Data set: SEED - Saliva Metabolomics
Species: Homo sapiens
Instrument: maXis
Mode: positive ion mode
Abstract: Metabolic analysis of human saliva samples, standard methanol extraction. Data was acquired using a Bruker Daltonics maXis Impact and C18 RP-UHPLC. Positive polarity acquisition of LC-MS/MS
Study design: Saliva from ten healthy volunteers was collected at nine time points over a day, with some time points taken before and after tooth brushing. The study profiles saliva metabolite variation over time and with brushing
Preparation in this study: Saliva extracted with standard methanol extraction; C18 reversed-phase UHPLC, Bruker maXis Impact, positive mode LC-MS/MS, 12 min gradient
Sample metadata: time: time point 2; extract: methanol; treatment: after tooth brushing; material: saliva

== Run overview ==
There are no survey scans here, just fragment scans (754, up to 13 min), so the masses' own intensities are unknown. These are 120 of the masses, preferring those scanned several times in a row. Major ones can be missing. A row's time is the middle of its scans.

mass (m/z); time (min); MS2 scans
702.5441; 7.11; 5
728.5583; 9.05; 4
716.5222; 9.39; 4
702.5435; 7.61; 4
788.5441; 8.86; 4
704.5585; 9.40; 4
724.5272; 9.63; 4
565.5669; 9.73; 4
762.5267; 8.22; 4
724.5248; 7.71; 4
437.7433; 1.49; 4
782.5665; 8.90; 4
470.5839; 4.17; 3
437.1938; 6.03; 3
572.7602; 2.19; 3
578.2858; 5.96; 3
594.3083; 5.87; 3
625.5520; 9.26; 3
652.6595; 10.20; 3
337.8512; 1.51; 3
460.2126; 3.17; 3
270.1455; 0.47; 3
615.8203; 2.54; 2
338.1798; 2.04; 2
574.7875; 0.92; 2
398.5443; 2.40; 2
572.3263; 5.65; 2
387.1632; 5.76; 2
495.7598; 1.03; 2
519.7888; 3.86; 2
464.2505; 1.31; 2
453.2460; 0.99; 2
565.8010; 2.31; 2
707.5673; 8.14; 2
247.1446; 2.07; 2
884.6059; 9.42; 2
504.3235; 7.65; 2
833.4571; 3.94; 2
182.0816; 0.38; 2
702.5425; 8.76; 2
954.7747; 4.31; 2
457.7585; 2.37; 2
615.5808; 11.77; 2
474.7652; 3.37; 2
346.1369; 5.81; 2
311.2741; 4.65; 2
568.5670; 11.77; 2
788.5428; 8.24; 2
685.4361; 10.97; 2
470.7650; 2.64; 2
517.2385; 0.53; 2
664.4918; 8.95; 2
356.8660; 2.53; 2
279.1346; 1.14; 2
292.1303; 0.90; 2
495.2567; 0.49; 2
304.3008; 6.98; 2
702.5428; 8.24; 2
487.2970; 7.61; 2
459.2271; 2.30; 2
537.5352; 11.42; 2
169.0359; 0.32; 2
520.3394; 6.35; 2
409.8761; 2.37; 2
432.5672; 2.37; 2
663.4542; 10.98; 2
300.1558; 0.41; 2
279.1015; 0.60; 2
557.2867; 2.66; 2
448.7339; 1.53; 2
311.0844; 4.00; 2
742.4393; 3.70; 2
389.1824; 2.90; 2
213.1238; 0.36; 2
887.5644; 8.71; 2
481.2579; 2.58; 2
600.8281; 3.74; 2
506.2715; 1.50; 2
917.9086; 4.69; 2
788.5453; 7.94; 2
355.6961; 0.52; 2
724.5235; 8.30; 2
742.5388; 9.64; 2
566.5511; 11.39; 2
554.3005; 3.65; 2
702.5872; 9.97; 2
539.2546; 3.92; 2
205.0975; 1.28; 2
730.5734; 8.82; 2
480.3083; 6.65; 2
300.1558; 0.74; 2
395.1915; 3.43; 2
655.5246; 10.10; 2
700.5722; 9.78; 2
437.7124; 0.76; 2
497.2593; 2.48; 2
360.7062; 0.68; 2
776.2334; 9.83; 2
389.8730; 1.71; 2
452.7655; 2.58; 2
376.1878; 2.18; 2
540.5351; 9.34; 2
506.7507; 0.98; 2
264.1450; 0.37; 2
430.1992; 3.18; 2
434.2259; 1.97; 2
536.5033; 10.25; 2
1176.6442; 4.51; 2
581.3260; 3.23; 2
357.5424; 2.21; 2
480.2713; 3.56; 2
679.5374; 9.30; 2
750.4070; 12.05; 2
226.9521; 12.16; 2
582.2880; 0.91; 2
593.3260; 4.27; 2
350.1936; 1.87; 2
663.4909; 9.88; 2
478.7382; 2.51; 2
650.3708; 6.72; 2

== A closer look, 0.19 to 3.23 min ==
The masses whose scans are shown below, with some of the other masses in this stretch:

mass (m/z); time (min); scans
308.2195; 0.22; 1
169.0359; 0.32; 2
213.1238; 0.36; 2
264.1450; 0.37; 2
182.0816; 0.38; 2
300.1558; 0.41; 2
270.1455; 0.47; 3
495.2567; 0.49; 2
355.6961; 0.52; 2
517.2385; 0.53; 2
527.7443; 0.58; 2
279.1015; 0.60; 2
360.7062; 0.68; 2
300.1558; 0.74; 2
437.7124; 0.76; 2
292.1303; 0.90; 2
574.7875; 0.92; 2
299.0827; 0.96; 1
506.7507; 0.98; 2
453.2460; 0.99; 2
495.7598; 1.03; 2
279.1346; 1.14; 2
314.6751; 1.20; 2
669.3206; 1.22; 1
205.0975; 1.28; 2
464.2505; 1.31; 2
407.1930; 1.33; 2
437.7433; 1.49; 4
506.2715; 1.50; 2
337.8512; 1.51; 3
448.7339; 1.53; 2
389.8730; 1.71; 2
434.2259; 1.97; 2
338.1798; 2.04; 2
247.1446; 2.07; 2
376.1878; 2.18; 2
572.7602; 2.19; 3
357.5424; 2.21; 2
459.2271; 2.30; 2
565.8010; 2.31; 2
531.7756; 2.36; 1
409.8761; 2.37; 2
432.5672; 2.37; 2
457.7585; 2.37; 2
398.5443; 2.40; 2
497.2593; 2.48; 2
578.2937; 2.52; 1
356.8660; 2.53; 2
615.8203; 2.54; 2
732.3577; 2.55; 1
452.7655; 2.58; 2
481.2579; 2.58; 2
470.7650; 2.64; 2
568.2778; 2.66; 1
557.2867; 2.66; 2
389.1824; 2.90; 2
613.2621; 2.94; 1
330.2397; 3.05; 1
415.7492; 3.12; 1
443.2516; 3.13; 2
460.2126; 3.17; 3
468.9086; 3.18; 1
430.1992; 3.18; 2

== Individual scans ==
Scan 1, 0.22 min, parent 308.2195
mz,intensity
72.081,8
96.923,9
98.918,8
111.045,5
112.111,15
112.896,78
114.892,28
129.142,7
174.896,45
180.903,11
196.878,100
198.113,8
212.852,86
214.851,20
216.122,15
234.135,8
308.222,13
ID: Low-mass fragments fit 112.111 C7H14N+, 72.081 C4H10N+.

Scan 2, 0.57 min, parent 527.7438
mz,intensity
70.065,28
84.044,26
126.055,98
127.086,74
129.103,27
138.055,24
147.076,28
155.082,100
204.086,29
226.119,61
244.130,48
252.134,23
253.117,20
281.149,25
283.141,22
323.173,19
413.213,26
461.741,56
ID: Low-mass fragments fit 147.076 C5H11N2O3+, 129.103 C6H13N2O+, 84.044 C4H6NO+, 70.065 C4H8N+.

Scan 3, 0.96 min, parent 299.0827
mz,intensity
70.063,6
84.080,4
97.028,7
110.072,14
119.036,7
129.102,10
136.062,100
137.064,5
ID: Candidate ion formulas, none certain: C11H15N4O4S+ 0.09.

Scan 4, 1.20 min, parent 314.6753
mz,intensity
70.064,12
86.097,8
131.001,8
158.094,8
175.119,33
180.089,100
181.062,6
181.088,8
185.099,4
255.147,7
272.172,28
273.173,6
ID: Low-mass fragments fit 86.097 C5H12N+, 70.064 C4H8N+.

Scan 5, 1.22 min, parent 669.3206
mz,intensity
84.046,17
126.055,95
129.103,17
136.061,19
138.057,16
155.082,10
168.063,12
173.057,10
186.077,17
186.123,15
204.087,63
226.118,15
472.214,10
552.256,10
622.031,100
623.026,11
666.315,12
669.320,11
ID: Tentative composition C32H49N2O13+. Confidence 0.56.
Candidates for C32H45NO13 [M+NH4]+, with the chance of each:
- 17alpha-(N-Acetyl-glucosaminyl)-estradiol 3-glucuronide, CC(=O)NC1C(OC2CCC3C4CCc5cc(OC6OC(C(=O)O)C(O)C(O)C6O)ccc5C4CCC23C)OC(CO)C(O)C1O, p=0.40
- something else, p=0.60
Peak assignments:
- 669.320: C32H49N2O13+ (precursor)
- 204.087: C8H14NO5+
- 186.077: C8H12NO4+
- 155.082: C7H11N2O2+
- 136.061: C4H10NO4+
- 129.103: C6H13N2O+
- 126.055: C6H8NO2+

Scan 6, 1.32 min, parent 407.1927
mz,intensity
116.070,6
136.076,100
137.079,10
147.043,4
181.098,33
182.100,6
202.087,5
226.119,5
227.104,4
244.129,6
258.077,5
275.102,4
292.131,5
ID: [M+H]+ of C19H26N4O6; a weak lead is Tyr-Gln-Pro, NC(=O)CCC(NC(=O)C(N)Cc1ccc(O)cc1)C(=O)N1CCCC1C(=O)O or something close to it. Confidence 0.56. Class: Carboxylic acids and derivatives.
Peak assignments:
- 275.102: C14H15N2O4+ (loss of C5H12N2O2)
- 258.077: C14H12NO4+ (loss of C5H15N3O2)
- 244.129: C10H18N3O4+ (loss of C9H9NO2)
- 227.104: C10H15N2O4+ (loss of C9H12N2O2)
- 226.119: C10H16N3O3+ (loss of C9H11NO3)
- 202.087: C12H12NO2+
- 181.098: C9H13N2O2+
- 147.043: C9H7O2+
- 136.076: C8H10NO+
- 116.070: C5H10NO2+

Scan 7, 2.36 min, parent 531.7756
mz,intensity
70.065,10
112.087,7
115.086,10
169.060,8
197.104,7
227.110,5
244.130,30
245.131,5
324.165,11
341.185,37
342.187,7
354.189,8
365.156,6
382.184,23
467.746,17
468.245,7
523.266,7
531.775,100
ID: Low-mass fragments fit 115.086 C5H11N2O+, 70.065 C4H8N+.

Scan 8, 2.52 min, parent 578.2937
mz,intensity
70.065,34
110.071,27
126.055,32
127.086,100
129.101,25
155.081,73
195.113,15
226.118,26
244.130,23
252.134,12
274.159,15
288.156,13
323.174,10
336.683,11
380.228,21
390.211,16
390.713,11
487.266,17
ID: Low-mass fragments fit 110.071 C5H8N3+, 70.065 C4H8N+.

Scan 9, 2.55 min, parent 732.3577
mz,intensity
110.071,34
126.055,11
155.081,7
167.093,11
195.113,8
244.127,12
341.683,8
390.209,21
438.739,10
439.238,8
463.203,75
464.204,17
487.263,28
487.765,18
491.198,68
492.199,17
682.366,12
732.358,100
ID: Low-mass fragments fit 110.071 C5H8N3+.

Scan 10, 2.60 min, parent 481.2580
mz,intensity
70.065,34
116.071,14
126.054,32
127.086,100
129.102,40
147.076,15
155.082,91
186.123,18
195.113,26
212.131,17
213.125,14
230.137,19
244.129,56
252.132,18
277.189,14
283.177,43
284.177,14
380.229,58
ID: Low-mass fragments fit 147.076 C5H11N2O3+, 116.071 C5H10NO2+, 70.065 C4H8N+.

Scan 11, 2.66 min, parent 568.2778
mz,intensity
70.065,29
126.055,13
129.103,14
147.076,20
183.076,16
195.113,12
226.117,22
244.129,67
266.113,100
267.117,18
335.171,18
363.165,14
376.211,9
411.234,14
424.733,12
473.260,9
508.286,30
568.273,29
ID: Low-mass fragments fit 147.076 C5H11N2O3+, 70.065 C4H8N+.

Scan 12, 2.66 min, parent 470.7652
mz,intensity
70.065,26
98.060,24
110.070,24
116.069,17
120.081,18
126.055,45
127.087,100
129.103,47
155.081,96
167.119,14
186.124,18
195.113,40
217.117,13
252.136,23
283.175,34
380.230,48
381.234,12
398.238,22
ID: Low-mass fragments fit 167.119 C9H15N2O+, 120.081 C8H10N+, 70.065 C4H8N+.

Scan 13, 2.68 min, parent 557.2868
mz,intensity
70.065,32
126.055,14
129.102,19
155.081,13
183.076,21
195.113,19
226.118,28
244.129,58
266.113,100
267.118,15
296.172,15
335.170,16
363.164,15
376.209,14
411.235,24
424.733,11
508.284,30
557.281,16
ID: Low-mass fragments fit 70.065 C4H8N+.

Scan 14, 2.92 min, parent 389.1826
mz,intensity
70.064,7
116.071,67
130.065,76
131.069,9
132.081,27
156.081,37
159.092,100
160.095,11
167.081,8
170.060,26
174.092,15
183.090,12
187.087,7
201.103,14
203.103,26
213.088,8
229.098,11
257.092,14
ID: [M+H]+ of C19H24N4O5; probably NC(Cc1c[nH]c2ccccc12)C(=O)NC(CO)C(=O)N1CCCC1C(=O)O or a near isomer. Confidence 0.78. Class: Carboxylic acids and derivatives.
Peak assignments:
- 257.092: C14H13N2O3+ (loss of C5H12N2O2)
- 229.098: C13H13N2O2+ (loss of C6H12N2O3)
- 213.088: C9H13N2O4+ (loss of C10H12N2O)
- 203.103: C8H15N2O4+ (loss of C11H10N2O)
- 201.103: C12H13N2O+ (loss of C7H12N2O4)
- 187.087: C11H11N2O+
- 183.090: C9H13NO3+•
- 174.092: C11H12NO+
- 170.060: C11H8NO+
- 167.081: C8H11N2O2+
- 159.092: C10H11N2+
- 156.081: C11H10N+
- 132.081: C9H10N+
- 130.065: C9H8N+
- 116.071: C5H10NO2+
- 70.064: C4H8N+

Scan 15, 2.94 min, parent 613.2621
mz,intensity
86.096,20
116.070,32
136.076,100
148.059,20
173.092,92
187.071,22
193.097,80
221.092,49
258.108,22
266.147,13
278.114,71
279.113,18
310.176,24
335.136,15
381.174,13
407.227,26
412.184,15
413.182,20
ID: Low-mass fragments fit 86.096 C5H12N+.

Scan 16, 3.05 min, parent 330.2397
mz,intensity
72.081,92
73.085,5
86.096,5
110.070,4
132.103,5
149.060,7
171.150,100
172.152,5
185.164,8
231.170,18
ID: C16H32N3O4+; most likely C16H31N3O4 as [M+H]+. No structure assigned. Confidence 0.96.
Candidates for C16H31N3O4 [M+H]+, with the chance of each:
- Val-Val-Leu, CC(C)CC(NC(=O)C(NC(=O)C(N)C(C)C)C(C)C)C(=O)O, p=0.29
- Val-Val-Ile, CCC(C)C(NC(=O)C(NC(=O)C(N)C(C)C)C(C)C)C(=O)O, p=0.18
- something else, p=0.53
Peak assignments:
- 231.170: C11H23N2O3+ (loss of C5H9NO)
- 185.164: C10H21N2O+ (loss of C6H11NO3)
- 171.150: C9H19N2O+ (loss of C7H13NO3)
- 149.060: C9H9O2+
- 132.103: C6H14NO2+ (loss of C10H18N2O2)
- 110.070: C5H8N3+
- 86.096: C5H12N+
- 72.081: C4H10N+

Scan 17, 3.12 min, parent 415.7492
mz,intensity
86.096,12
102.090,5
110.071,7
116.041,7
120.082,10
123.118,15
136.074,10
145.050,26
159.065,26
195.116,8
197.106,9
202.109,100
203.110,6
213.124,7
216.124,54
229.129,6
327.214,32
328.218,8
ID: Low-mass fragments fit 123.118 C9H15+, 120.082 C8H10N+, 110.071 C5H8N3+, 86.096 C5H12N+.

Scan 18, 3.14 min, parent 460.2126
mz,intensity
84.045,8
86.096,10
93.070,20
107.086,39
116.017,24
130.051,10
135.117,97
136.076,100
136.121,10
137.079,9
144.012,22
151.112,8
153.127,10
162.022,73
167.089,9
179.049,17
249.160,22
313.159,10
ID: C20H34N3O7S+; most likely C20H33N3O7S as [M+H]+. No structure assigned. Confidence 0.71. Class: Carboxylic acids and derivatives.
Peak assignments:
- 313.159: C15H25N2O3S+ (loss of C5H9NO4)
- 249.160: C14H21N2O2+
- 167.089: C10H15S+
- 162.022: C5H8NO3S+
- 153.127: C10H17O+
- 151.112: C10H15O+
- 144.012: C5H6NO2S+
- 136.076: C8H10NO+
- 135.117: C10H15+
- 130.051: C5H8NO3+
- 116.017: C4H6NOS+
- 107.086: C8H11+
- 93.070: C7H9+
- 86.096: C5H12N+
- 84.045: C4H6NO+

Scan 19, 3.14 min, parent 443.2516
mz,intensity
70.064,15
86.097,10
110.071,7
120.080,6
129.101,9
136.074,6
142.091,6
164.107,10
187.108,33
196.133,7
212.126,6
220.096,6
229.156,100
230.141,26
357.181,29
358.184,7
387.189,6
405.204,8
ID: C20H35N4O7+; most likely C20H34N4O7 as [M+H]+. No structure assigned. This scan alone may not settle the call. Confidence 0.92.
Peak assignments:
- 387.189: C16H27N4O7+ (loss of C4H8)
- 230.141: C14H18N2O+•
- 229.156: C11H21N2O3+
- 220.096: C12H14NO3+
- 212.126: C6H18N3O5+
- 196.133: C11H18NO2+
- 187.108: C8H15N2O3+
- 164.107: C10H14NO+
- 120.080: C8H10N+
- 110.071: C5H8N3+
- 86.097: C5H12N+
- 70.064: C4H8N+

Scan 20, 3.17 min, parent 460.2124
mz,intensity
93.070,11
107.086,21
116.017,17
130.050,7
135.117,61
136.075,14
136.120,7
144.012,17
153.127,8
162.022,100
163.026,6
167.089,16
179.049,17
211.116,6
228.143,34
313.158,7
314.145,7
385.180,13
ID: C20H34N3O7S+; most likely C20H33N3O7S as [M+H]+. No structure assigned. Confidence 0.72. Class: Carboxylic acids and derivatives.
Peak assignments:
- 385.180: C18H29N2O5S+ (loss of C2H5NO2)
- 313.158: C15H25N2O3S+ (loss of C5H9NO4)
- 228.143: C12H22NOS+
- 211.116: C12H19OS+
- 167.089: C10H15S+
- 162.022: C5H8NO3S+
- 153.127: C10H17O+
- 144.012: C5H6NO2S+
- 136.075: C8H10NO+
- 135.117: C10H15+
- 130.050: C5H8NO3+
- 116.017: C4H6NOS+
- 107.086: C8H11+
- 93.070: C7H9+

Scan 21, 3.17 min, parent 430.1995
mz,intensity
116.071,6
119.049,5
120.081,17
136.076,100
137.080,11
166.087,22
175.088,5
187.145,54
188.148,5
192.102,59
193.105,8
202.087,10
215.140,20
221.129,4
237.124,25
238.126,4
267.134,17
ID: [M+H]+ of C22H27N3O6; probably Tyr-Thr-Phe, CC(O)C(NC(=O)C(N)Cc1ccc(O)cc1)C(=O)NC(Cc1ccccc1)C(=O)O or a near isomer. Confidence 0.73. Class: Carboxylic acids and derivatives.
Peak assignments:
- 267.134: C13H19N2O4+ (loss of C9H9NO2)
- 237.124: C12H17N2O3+ (loss of C10H11NO3)
- 221.129: C12H17N2O2+
- 215.140: C10H19N2O3+
- 202.087: C12H12NO2+
- 192.102: C11H14NO2+
- 187.145: C9H19N2O2+
- 175.088: C10H11N2O+
- 166.087: C9H12NO2+
- 136.076: C8H10NO+
- 120.081: C8H10N+
- 119.049: C8H7O+
- 116.071: C5H10NO2+

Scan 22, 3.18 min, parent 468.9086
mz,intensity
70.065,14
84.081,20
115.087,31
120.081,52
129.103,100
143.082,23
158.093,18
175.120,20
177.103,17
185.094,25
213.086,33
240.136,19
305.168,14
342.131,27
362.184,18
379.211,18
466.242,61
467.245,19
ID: Low-mass fragments fit 129.103 C6H13N2O+, 120.081 C8H10N+, 115.087 C5H11N2O+, 84.081 C5H10N+, 70.065 C4H8N+.

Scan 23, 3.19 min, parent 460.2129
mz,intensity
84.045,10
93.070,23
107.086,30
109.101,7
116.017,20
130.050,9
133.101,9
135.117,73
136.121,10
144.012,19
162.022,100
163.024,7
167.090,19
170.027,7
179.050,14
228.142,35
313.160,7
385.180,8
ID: C20H34N3O7S+; most likely C20H33N3O7S as [M+H]+. No structure assigned. Confidence 0.72. Class: Carboxylic acids and derivatives.
Peak assignments:
- 385.180: C18H29N2O5S+ (loss of C2H5NO2)
- 313.160: C15H25N2O3S+ (loss of C5H9NO4)
- 228.142: C12H22NOS+
- 170.027: C7H8NO2S+
- 162.022: C5H8NO3S+
- 144.012: C5H6NO2S+
- 135.117: C10H15+
- 133.101: C10H13+
- 130.050: C5H8NO3+
- 116.017: C4H6NOS+
- 109.101: C8H13+
- 107.086: C8H11+
- 93.070: C7H9+
- 84.045: C4H6NO+

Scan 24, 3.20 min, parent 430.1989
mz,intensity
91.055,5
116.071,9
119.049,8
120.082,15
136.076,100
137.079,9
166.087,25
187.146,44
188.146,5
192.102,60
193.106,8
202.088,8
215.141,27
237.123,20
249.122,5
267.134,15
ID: [M+H]+ of C22H27N3O6; probably Tyr-Thr-Phe, CC(O)C(NC(=O)C(N)Cc1ccc(O)cc1)C(=O)NC(Cc1ccccc1)C(=O)O or a near isomer. Confidence 0.72. Class: Carboxylic acids and derivatives.
Peak assignments:
- 267.134: C13H19N2O4+ (loss of C9H9NO2)
- 237.123: C12H17N2O3+ (loss of C10H11NO3)
- 215.141: C10H19N2O3+
- 192.102: C11H14NO2+
- 166.087: C9H12NO2+
- 136.076: C8H10NO+
- 120.082: C8H10N+
- 119.049: C8H7O+
- 116.071: C5H10NO2+
- 91.055: C7H7+

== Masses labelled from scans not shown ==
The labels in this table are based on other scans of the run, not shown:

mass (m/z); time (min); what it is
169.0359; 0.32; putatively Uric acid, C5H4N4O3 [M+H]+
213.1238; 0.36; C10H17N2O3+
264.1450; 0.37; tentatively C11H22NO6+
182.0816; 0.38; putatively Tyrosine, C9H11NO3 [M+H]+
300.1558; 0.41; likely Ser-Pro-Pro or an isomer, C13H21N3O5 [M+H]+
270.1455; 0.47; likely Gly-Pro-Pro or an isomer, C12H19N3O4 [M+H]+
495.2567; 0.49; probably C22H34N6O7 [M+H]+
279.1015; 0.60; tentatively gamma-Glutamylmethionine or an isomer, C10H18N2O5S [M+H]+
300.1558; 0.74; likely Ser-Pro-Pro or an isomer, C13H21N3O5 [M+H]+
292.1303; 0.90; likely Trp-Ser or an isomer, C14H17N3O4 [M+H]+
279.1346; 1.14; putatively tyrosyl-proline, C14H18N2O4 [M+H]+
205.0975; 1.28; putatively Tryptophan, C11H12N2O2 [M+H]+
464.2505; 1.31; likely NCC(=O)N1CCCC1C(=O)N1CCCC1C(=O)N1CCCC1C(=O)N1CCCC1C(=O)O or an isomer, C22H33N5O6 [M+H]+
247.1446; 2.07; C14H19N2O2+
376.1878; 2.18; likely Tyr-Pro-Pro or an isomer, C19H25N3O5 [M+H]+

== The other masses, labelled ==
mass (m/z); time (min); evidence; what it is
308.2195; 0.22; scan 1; unknown
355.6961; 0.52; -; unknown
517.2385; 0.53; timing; probably [M+Na]+ of the molecule that gives 495.2567 (C22H34N6O7)
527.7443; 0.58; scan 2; unknown
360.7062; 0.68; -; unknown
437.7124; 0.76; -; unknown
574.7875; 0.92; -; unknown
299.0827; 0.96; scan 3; unknown
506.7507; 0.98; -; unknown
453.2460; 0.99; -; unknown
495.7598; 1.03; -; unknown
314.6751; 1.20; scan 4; unknown
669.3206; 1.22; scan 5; tentatively C32H49N2O13+
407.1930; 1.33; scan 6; tentatively Tyr-Gln-Pro or an isomer, C19H26N4O6 [M+H]+
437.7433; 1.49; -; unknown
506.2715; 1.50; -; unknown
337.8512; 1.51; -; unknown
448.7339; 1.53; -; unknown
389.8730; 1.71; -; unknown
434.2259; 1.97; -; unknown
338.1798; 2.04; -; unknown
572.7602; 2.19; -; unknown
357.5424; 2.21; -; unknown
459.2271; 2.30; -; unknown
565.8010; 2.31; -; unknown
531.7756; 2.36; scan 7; unknown
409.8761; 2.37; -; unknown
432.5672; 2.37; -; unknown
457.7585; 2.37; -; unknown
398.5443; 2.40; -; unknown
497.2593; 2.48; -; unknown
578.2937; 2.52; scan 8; unknown
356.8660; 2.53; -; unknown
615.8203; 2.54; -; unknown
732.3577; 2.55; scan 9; unknown
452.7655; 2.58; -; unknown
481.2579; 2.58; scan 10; unknown
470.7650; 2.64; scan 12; unknown
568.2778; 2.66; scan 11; unknown
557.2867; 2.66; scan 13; unknown
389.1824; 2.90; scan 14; likely NC(Cc1c[nH]c2ccccc12)C(=O)NC(CO)C(=O)N1CCCC1C(=O)O or an isomer, C19H24N4O5 [M+H]+
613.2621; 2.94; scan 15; unknown
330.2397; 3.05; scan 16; probably C16H31N3O4 [M+H]+
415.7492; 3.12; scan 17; unknown
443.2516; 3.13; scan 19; probably C20H34N4O7 [M+H]+
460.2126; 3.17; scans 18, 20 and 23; probably C20H33N3O7S [M+H]+
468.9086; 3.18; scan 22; unknown
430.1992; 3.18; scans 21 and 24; likely Tyr-Thr-Phe or an isomer, C22H27N3O6 [M+H]+

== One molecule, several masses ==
- At 0.49 min, 2 masses probably come from one molecule, C22H34N6O7: 495.2567 [M+H]+ and 517.2385 [M+Na]+.